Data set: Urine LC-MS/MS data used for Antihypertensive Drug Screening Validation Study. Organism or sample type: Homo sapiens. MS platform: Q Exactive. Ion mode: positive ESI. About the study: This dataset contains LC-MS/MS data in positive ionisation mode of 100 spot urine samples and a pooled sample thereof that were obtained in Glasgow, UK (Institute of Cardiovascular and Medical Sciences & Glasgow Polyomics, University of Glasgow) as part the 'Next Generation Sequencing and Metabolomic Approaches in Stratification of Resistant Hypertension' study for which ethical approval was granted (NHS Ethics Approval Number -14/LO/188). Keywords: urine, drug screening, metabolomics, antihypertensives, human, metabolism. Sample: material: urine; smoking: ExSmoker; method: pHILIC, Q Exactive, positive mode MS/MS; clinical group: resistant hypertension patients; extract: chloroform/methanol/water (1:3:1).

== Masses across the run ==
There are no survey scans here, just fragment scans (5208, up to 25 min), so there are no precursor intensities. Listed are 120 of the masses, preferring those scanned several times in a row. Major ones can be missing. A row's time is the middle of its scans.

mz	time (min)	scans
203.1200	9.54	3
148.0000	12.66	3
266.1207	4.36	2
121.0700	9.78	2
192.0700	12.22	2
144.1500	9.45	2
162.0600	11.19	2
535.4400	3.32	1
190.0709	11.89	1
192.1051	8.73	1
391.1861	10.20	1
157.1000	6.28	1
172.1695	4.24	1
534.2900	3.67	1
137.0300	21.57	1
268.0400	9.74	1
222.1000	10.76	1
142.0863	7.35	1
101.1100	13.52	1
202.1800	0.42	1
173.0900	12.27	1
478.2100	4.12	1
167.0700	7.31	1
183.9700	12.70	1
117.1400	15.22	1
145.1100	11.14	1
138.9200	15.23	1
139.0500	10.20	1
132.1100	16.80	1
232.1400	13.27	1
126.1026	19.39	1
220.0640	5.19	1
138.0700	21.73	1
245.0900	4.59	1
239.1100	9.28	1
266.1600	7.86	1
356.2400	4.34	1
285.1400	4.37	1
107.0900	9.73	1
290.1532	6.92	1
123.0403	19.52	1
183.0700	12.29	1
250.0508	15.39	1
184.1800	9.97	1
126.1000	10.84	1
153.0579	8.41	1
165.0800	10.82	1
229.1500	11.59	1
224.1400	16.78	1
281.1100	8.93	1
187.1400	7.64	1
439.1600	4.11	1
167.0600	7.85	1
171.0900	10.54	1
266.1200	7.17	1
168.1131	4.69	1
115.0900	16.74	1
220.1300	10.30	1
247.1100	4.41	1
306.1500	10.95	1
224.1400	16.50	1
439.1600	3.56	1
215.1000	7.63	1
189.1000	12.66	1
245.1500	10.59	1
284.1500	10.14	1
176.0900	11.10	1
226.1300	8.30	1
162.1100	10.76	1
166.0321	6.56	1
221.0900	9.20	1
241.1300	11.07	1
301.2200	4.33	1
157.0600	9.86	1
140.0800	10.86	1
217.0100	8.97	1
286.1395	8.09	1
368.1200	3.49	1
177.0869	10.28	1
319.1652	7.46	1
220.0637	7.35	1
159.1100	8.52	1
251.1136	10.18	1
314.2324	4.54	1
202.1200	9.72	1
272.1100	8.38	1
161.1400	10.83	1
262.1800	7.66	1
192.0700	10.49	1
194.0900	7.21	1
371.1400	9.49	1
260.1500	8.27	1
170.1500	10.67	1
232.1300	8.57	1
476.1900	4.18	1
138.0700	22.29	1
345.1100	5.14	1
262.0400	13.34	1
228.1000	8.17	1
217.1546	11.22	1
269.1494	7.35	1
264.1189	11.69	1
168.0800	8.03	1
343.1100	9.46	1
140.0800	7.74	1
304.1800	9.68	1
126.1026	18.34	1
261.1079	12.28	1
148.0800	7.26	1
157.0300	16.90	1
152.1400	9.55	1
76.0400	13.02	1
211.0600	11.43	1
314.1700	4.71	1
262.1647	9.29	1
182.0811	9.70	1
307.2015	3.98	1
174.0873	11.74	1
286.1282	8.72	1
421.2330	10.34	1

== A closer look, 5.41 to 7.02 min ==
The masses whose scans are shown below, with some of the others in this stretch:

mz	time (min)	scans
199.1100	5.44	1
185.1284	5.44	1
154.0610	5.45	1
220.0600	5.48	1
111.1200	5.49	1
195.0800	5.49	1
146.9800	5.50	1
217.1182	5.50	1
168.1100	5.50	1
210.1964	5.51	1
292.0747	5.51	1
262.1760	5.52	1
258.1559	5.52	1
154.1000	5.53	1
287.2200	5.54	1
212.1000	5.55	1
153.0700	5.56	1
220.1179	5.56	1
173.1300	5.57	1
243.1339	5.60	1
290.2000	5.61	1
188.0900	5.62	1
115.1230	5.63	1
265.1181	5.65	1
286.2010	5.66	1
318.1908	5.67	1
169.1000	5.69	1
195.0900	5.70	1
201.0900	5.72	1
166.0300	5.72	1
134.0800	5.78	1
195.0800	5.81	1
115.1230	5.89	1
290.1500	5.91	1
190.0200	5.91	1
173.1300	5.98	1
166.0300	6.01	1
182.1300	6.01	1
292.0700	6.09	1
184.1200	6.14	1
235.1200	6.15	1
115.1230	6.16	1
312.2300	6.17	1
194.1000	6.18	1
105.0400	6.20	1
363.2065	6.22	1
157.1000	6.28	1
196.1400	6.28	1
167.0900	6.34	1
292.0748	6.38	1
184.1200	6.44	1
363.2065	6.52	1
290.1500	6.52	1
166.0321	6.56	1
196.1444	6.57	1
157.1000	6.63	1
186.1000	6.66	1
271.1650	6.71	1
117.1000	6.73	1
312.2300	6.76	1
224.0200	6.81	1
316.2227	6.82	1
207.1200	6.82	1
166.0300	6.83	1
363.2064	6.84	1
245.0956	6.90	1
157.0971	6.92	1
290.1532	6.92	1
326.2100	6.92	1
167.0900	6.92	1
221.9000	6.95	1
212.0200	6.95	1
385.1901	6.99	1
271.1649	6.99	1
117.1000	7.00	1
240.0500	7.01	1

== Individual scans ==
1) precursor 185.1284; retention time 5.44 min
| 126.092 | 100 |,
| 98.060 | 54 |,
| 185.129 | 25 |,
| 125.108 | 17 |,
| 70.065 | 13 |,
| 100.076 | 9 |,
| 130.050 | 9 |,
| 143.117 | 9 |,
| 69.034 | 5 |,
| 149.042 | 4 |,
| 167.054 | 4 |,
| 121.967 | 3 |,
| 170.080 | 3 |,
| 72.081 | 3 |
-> Low-mass fragments fit 126.092 C7H12NO+, 125.108 C7H13N2+, 100.076 C5H10NO+, 98.060 C5H8NO+, 70.065 C4H8N+.

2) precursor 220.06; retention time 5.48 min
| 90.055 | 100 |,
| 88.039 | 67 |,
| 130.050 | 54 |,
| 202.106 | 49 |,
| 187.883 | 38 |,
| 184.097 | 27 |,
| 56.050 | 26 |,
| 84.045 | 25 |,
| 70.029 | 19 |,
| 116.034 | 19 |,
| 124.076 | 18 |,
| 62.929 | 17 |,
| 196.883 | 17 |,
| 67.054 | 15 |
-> Low-mass fragments fit 130.050 C5H8NO3+, 88.039 C3H6NO2+, 84.045 C4H6NO+, 70.029 C3H4NO+, 56.050 C3H6N+.

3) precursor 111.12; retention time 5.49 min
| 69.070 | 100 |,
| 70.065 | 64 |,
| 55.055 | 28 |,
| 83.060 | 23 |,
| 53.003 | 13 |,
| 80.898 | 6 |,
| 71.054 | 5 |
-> Unknown.

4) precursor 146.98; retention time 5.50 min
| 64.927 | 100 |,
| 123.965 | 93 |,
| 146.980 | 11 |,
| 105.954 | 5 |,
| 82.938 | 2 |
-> Reads as inorganic or metal-containing ion. Confidence 0.80.

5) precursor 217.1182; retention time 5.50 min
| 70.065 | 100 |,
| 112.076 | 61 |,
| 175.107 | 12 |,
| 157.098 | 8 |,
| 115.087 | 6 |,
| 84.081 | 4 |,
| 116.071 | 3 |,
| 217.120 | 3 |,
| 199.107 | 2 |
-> Assigned product ions: 112.076 C6H10NO+, 70.065 C4H8N+. Level 2: 2,5-Bis(acetylamino)pentanoic acid | C9H16N2O4 | [M+H]+ | CC(=O)NCCCC(NC(C)=O)C(=O)O. (Organic acids and derivatives / Carboxylic acids and derivatives)

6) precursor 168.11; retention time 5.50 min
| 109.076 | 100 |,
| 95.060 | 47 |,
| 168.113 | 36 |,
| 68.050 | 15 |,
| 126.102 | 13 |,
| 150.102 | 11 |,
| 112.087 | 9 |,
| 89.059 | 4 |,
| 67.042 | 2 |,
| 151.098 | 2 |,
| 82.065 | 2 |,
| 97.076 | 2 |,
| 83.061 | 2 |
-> Low-mass fragments fit 126.102 C6H12N3+, 112.087 C5H10N3+.

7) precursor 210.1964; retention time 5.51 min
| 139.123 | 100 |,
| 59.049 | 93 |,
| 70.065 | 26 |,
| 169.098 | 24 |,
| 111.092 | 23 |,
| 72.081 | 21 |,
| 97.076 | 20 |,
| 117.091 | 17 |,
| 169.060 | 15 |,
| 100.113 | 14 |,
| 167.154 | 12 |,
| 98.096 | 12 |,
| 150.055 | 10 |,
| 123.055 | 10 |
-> Low-mass fragments fit 139.123 C8H15N2+, 111.092 C6H11N2+, 97.076 C5H9N2+, 72.081 C4H10N+, 70.065 C4H8N+.

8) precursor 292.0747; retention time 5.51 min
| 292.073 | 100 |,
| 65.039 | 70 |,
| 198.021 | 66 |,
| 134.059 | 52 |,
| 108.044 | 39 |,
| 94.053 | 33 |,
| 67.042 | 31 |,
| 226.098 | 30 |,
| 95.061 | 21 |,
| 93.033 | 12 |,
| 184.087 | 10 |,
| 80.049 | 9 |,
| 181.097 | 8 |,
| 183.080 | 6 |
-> Low-mass fragments fit 108.044 C6H6NO+, 93.033 C6H5O+, 80.049 C5H6N+, 65.039 C5H5+.

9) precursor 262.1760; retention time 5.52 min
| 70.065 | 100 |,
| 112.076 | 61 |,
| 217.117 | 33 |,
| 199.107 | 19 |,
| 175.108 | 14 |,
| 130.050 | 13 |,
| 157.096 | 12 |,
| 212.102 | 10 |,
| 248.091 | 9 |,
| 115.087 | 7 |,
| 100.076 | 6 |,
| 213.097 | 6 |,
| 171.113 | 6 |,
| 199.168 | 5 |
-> Low-mass fragments fit 112.076 C6H10NO+, 100.076 C5H10NO+, 70.065 C4H8N+.

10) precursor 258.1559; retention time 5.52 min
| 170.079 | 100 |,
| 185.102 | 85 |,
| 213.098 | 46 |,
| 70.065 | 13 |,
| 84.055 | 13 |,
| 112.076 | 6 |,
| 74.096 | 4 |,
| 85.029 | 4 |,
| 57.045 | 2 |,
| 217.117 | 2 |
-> Low-mass fragments fit 112.076 C6H10NO+, 84.055 C3H6N3+.

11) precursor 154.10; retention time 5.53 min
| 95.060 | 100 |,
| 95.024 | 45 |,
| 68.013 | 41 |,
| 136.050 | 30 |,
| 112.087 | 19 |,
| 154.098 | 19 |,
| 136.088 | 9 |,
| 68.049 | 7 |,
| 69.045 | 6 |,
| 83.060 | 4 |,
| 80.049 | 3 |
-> Not annotated.

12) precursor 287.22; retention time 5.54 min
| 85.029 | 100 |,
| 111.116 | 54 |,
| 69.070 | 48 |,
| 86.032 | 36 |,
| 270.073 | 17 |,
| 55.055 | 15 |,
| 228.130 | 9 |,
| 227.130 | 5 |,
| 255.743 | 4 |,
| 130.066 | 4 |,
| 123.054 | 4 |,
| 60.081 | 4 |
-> Low-mass fragments fit 85.029 C4H5O2+, 69.070 C5H9+, 55.055 C4H7+.

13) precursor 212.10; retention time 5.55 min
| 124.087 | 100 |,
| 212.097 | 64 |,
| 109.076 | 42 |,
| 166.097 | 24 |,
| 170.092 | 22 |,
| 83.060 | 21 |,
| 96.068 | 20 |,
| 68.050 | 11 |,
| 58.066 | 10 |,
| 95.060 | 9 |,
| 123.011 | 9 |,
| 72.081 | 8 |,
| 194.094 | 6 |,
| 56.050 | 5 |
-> Low-mass fragments fit 170.092 C7H12N3O2+, 83.060 C4H7N2+, 72.081 C4H10N+, 68.050 C4H6N+, 56.050 C3H6N+.

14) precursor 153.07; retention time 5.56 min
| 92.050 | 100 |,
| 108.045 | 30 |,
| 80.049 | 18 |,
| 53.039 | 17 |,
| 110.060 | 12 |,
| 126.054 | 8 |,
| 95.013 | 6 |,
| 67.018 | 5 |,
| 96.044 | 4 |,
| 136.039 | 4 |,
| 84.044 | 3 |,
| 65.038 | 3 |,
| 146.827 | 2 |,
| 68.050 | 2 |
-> No confident match or formula.

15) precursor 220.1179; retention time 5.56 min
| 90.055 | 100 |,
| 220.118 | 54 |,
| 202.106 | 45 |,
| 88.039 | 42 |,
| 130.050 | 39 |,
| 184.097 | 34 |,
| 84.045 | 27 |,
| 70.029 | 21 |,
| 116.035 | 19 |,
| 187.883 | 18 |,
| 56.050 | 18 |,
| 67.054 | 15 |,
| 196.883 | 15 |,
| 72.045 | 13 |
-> Assigned product ions: 202.106 C9H16NO4+, 184.097 C9H14NO3+, 116.035 C4H6NO3+, 90.055 C3H8NO2+, 70.029 C3H4NO+, 67.054 C5H7+. C9H17NO5, [M+H]+: pantothenic acid or an isomer (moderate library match). CC(C)(CO)C(O)C(=O)NCCC(=O)O

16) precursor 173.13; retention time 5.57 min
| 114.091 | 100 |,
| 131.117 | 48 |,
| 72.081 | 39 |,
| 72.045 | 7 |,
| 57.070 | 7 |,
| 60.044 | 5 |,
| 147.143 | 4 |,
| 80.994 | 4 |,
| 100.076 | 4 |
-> Low-mass fragments fit 114.091 C6H12NO+, 72.081 C4H10N+, 72.045 C3H6NO+, 60.044 C2H6NO+, 57.070 C4H9+.

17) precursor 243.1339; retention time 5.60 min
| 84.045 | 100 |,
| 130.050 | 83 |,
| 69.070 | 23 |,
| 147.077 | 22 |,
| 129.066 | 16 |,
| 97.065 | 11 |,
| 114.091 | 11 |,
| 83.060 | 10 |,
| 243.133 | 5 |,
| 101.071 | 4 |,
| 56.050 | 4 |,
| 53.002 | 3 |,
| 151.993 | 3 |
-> C11H18N2O4, [M+H]+, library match (level 2). SMILES CCCC=CC(=O)NC(CCC(N)=O)C(=O)O

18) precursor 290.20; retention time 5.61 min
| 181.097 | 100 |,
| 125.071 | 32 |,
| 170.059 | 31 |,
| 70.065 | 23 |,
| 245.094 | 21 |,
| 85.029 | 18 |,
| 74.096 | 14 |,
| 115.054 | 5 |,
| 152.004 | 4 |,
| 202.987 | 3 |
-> Low-mass fragments fit 85.029 C4H5O2+, 74.096 C4H12N+, 70.065 C4H8N+.

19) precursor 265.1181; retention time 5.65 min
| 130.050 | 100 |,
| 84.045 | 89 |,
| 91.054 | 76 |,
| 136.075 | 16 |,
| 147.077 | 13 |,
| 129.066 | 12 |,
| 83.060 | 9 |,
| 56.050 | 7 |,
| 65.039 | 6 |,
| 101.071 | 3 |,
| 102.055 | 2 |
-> The precursor loses C5H7NO3 (pyroglutamic acid) to 136.075. Marker ions: 91.054 benzyl/tropylium. [M+H]+ of Phenylacetylglutamine (C13H16N2O4); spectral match. O=C(Cc1ccccc1)NC(CCC(N)=O)C(=O)O

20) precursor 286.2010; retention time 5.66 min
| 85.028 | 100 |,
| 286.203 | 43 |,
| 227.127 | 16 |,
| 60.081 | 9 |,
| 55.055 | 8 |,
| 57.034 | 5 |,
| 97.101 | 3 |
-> Fragments: 227.127 C12H19O4+, 85.028 C4H5O2+, 60.081 C3H10N+. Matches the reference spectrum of CAR 8:1: C15H27NO4, ion [M+H]+.

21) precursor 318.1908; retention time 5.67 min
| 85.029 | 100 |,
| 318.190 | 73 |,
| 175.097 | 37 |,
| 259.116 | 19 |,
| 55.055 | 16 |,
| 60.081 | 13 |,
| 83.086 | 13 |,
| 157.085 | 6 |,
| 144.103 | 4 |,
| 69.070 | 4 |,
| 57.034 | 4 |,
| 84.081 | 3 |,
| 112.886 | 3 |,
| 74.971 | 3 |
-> Fragments: 175.097 C8H15O4+, 85.029 C4H5O2+. Lipid: CAR 8:1;O2 (C15H27NO6, [M+H]+).

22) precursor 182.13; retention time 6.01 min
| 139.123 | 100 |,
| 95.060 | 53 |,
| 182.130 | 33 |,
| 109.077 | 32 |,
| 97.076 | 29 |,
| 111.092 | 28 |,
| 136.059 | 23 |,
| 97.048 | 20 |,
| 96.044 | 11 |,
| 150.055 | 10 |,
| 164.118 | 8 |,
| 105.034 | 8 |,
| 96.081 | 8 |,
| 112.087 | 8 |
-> Low-mass fragments fit 139.123 C8H15N2+, 111.092 C6H11N2+, 97.076 C5H9N2+, 96.044 C5H6NO+, 95.060 C5H7N2+.

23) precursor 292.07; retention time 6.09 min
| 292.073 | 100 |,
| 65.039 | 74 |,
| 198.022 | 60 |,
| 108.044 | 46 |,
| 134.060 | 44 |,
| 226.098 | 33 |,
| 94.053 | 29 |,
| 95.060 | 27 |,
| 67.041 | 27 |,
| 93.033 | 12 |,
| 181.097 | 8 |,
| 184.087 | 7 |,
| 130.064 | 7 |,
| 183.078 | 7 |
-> Low-mass fragments fit 108.044 C6H6NO+, 95.060 C5H7N2+, 93.033 C6H5O+, 65.039 C5H5+.

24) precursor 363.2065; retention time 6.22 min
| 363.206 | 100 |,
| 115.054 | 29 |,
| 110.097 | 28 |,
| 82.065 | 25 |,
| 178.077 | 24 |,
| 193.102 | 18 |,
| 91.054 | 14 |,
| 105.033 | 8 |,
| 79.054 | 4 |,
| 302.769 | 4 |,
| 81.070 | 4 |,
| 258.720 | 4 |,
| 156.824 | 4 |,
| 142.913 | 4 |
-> Fragments: 115.054 C9H7+, 110.097 C7H12N+, 82.065 C5H8N+. [M+H]+ of C23H26N2O2. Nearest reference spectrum Solifenacin, O=C(OC1CN2CCC1CC2)N1CCc2ccccc2C1c1ccccc1; the fit is partial, so an isomer is as likely. (Organoheterocyclic compounds / Tetrahydroisoquinolines)

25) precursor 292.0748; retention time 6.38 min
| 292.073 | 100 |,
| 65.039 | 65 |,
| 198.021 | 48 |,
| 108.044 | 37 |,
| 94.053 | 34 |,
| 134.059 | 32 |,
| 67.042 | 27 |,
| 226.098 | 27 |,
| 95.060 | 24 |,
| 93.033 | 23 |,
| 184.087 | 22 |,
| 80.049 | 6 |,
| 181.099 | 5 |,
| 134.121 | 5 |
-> Low-mass fragments fit 108.044 C6H6NO+, 95.060 C5H7N2+, 93.033 C6H5O+, 80.049 C5H6N+, 65.039 C5H5+.

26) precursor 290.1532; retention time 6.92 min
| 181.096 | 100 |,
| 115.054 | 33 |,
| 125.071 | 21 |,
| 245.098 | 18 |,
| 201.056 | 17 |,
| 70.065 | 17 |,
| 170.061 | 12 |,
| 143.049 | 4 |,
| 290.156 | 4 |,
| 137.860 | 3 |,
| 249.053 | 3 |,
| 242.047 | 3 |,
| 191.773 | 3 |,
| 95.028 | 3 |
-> Low-mass fragments fit 125.071 C6H9N2O+, 115.054 C9H7+, 70.065 C4H8N+.

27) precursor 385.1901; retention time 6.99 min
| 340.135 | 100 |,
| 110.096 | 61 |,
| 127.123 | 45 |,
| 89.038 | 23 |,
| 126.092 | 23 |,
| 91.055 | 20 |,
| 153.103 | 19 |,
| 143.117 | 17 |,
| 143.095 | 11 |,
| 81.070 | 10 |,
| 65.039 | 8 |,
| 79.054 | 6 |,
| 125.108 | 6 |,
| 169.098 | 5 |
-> Low-mass fragments fit 127.123 C7H15N2+, 126.092 C7H12NO+, 110.096 C7H12N+, 91.055 C7H7+, 89.038 C7H5+.

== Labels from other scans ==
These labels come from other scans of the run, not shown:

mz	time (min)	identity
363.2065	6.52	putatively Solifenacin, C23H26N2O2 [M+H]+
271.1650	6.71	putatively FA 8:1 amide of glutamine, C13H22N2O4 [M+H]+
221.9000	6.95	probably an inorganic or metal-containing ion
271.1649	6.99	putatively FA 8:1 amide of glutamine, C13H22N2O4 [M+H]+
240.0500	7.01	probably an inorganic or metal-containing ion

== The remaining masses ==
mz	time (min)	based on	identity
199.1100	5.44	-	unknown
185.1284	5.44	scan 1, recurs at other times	unknown (perhaps background, or a peak's tail)
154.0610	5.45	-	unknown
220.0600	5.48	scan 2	unknown
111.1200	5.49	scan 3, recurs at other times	unknown (perhaps background, or a peak's tail)
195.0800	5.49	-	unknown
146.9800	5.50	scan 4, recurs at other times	probably an inorganic or metal-containing ion (perhaps background, or a peak's tail)
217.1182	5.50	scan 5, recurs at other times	putatively 2,5-Bis(acetylamino)pentanoic acid, C9H16N2O4 [M+H]+ (perhaps background, or a peak's tail)
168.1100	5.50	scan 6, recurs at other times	unknown (perhaps background, or a peak's tail)
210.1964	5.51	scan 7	unknown
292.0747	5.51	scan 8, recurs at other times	unknown (perhaps background, or a peak's tail)
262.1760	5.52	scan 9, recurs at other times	unknown (perhaps background, or a peak's tail)
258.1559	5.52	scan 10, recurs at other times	unknown (perhaps background, or a peak's tail)
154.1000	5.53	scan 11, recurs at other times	unknown (perhaps background, or a peak's tail)
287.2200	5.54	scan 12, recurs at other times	unknown (perhaps background, or a peak's tail)
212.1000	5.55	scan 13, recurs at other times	unknown (perhaps background, or a peak's tail)
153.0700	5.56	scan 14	unknown
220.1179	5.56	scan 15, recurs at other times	tentatively pantothenic acid or an isomer, C9H17NO5 [M+H]+ (perhaps background, or a peak's tail)
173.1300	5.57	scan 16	unknown
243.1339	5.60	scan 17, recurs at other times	putatively CCCC=CC(=O)NC(CCC(N)=O)C(=O)O, C11H18N2O4 [M+H]+ (perhaps background, or a peak's tail)
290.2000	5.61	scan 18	unknown
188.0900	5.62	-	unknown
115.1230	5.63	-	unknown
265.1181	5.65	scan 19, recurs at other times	putatively Phenylacetylglutamine, C13H16N2O4 [M+H]+ (perhaps background, or a peak's tail)
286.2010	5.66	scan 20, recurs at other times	putatively CAR 8:1, C15H27NO4 [M+H]+ (perhaps background, or a peak's tail)
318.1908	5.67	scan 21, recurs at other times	CAR 8:1;O2, C15H27NO6 [M+H]+ (perhaps background, or a peak's tail)
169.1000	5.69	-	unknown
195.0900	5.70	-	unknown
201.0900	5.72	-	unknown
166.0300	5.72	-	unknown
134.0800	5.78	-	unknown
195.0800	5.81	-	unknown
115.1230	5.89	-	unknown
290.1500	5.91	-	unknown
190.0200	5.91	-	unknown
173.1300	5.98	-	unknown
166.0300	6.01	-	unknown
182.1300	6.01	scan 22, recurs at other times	unknown (perhaps background, or a peak's tail)
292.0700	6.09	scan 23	unknown
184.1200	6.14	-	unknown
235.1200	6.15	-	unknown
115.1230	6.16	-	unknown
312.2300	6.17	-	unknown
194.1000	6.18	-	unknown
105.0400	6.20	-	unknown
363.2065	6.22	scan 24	tentatively Solifenacin or an isomer, C23H26N2O2 [M+H]+
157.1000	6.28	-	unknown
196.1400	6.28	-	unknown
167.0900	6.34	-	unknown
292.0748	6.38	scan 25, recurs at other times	unknown (perhaps background, or a peak's tail)
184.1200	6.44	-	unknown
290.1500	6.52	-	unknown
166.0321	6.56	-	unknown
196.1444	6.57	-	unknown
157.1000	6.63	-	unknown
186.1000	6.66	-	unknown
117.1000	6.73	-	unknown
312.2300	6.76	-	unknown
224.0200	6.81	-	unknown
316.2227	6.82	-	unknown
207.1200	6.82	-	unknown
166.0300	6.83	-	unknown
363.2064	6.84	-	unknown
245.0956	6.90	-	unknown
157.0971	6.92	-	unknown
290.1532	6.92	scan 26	unknown
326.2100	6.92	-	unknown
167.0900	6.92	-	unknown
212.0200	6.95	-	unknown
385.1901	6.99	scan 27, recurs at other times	unknown (perhaps background, or a peak's tail)
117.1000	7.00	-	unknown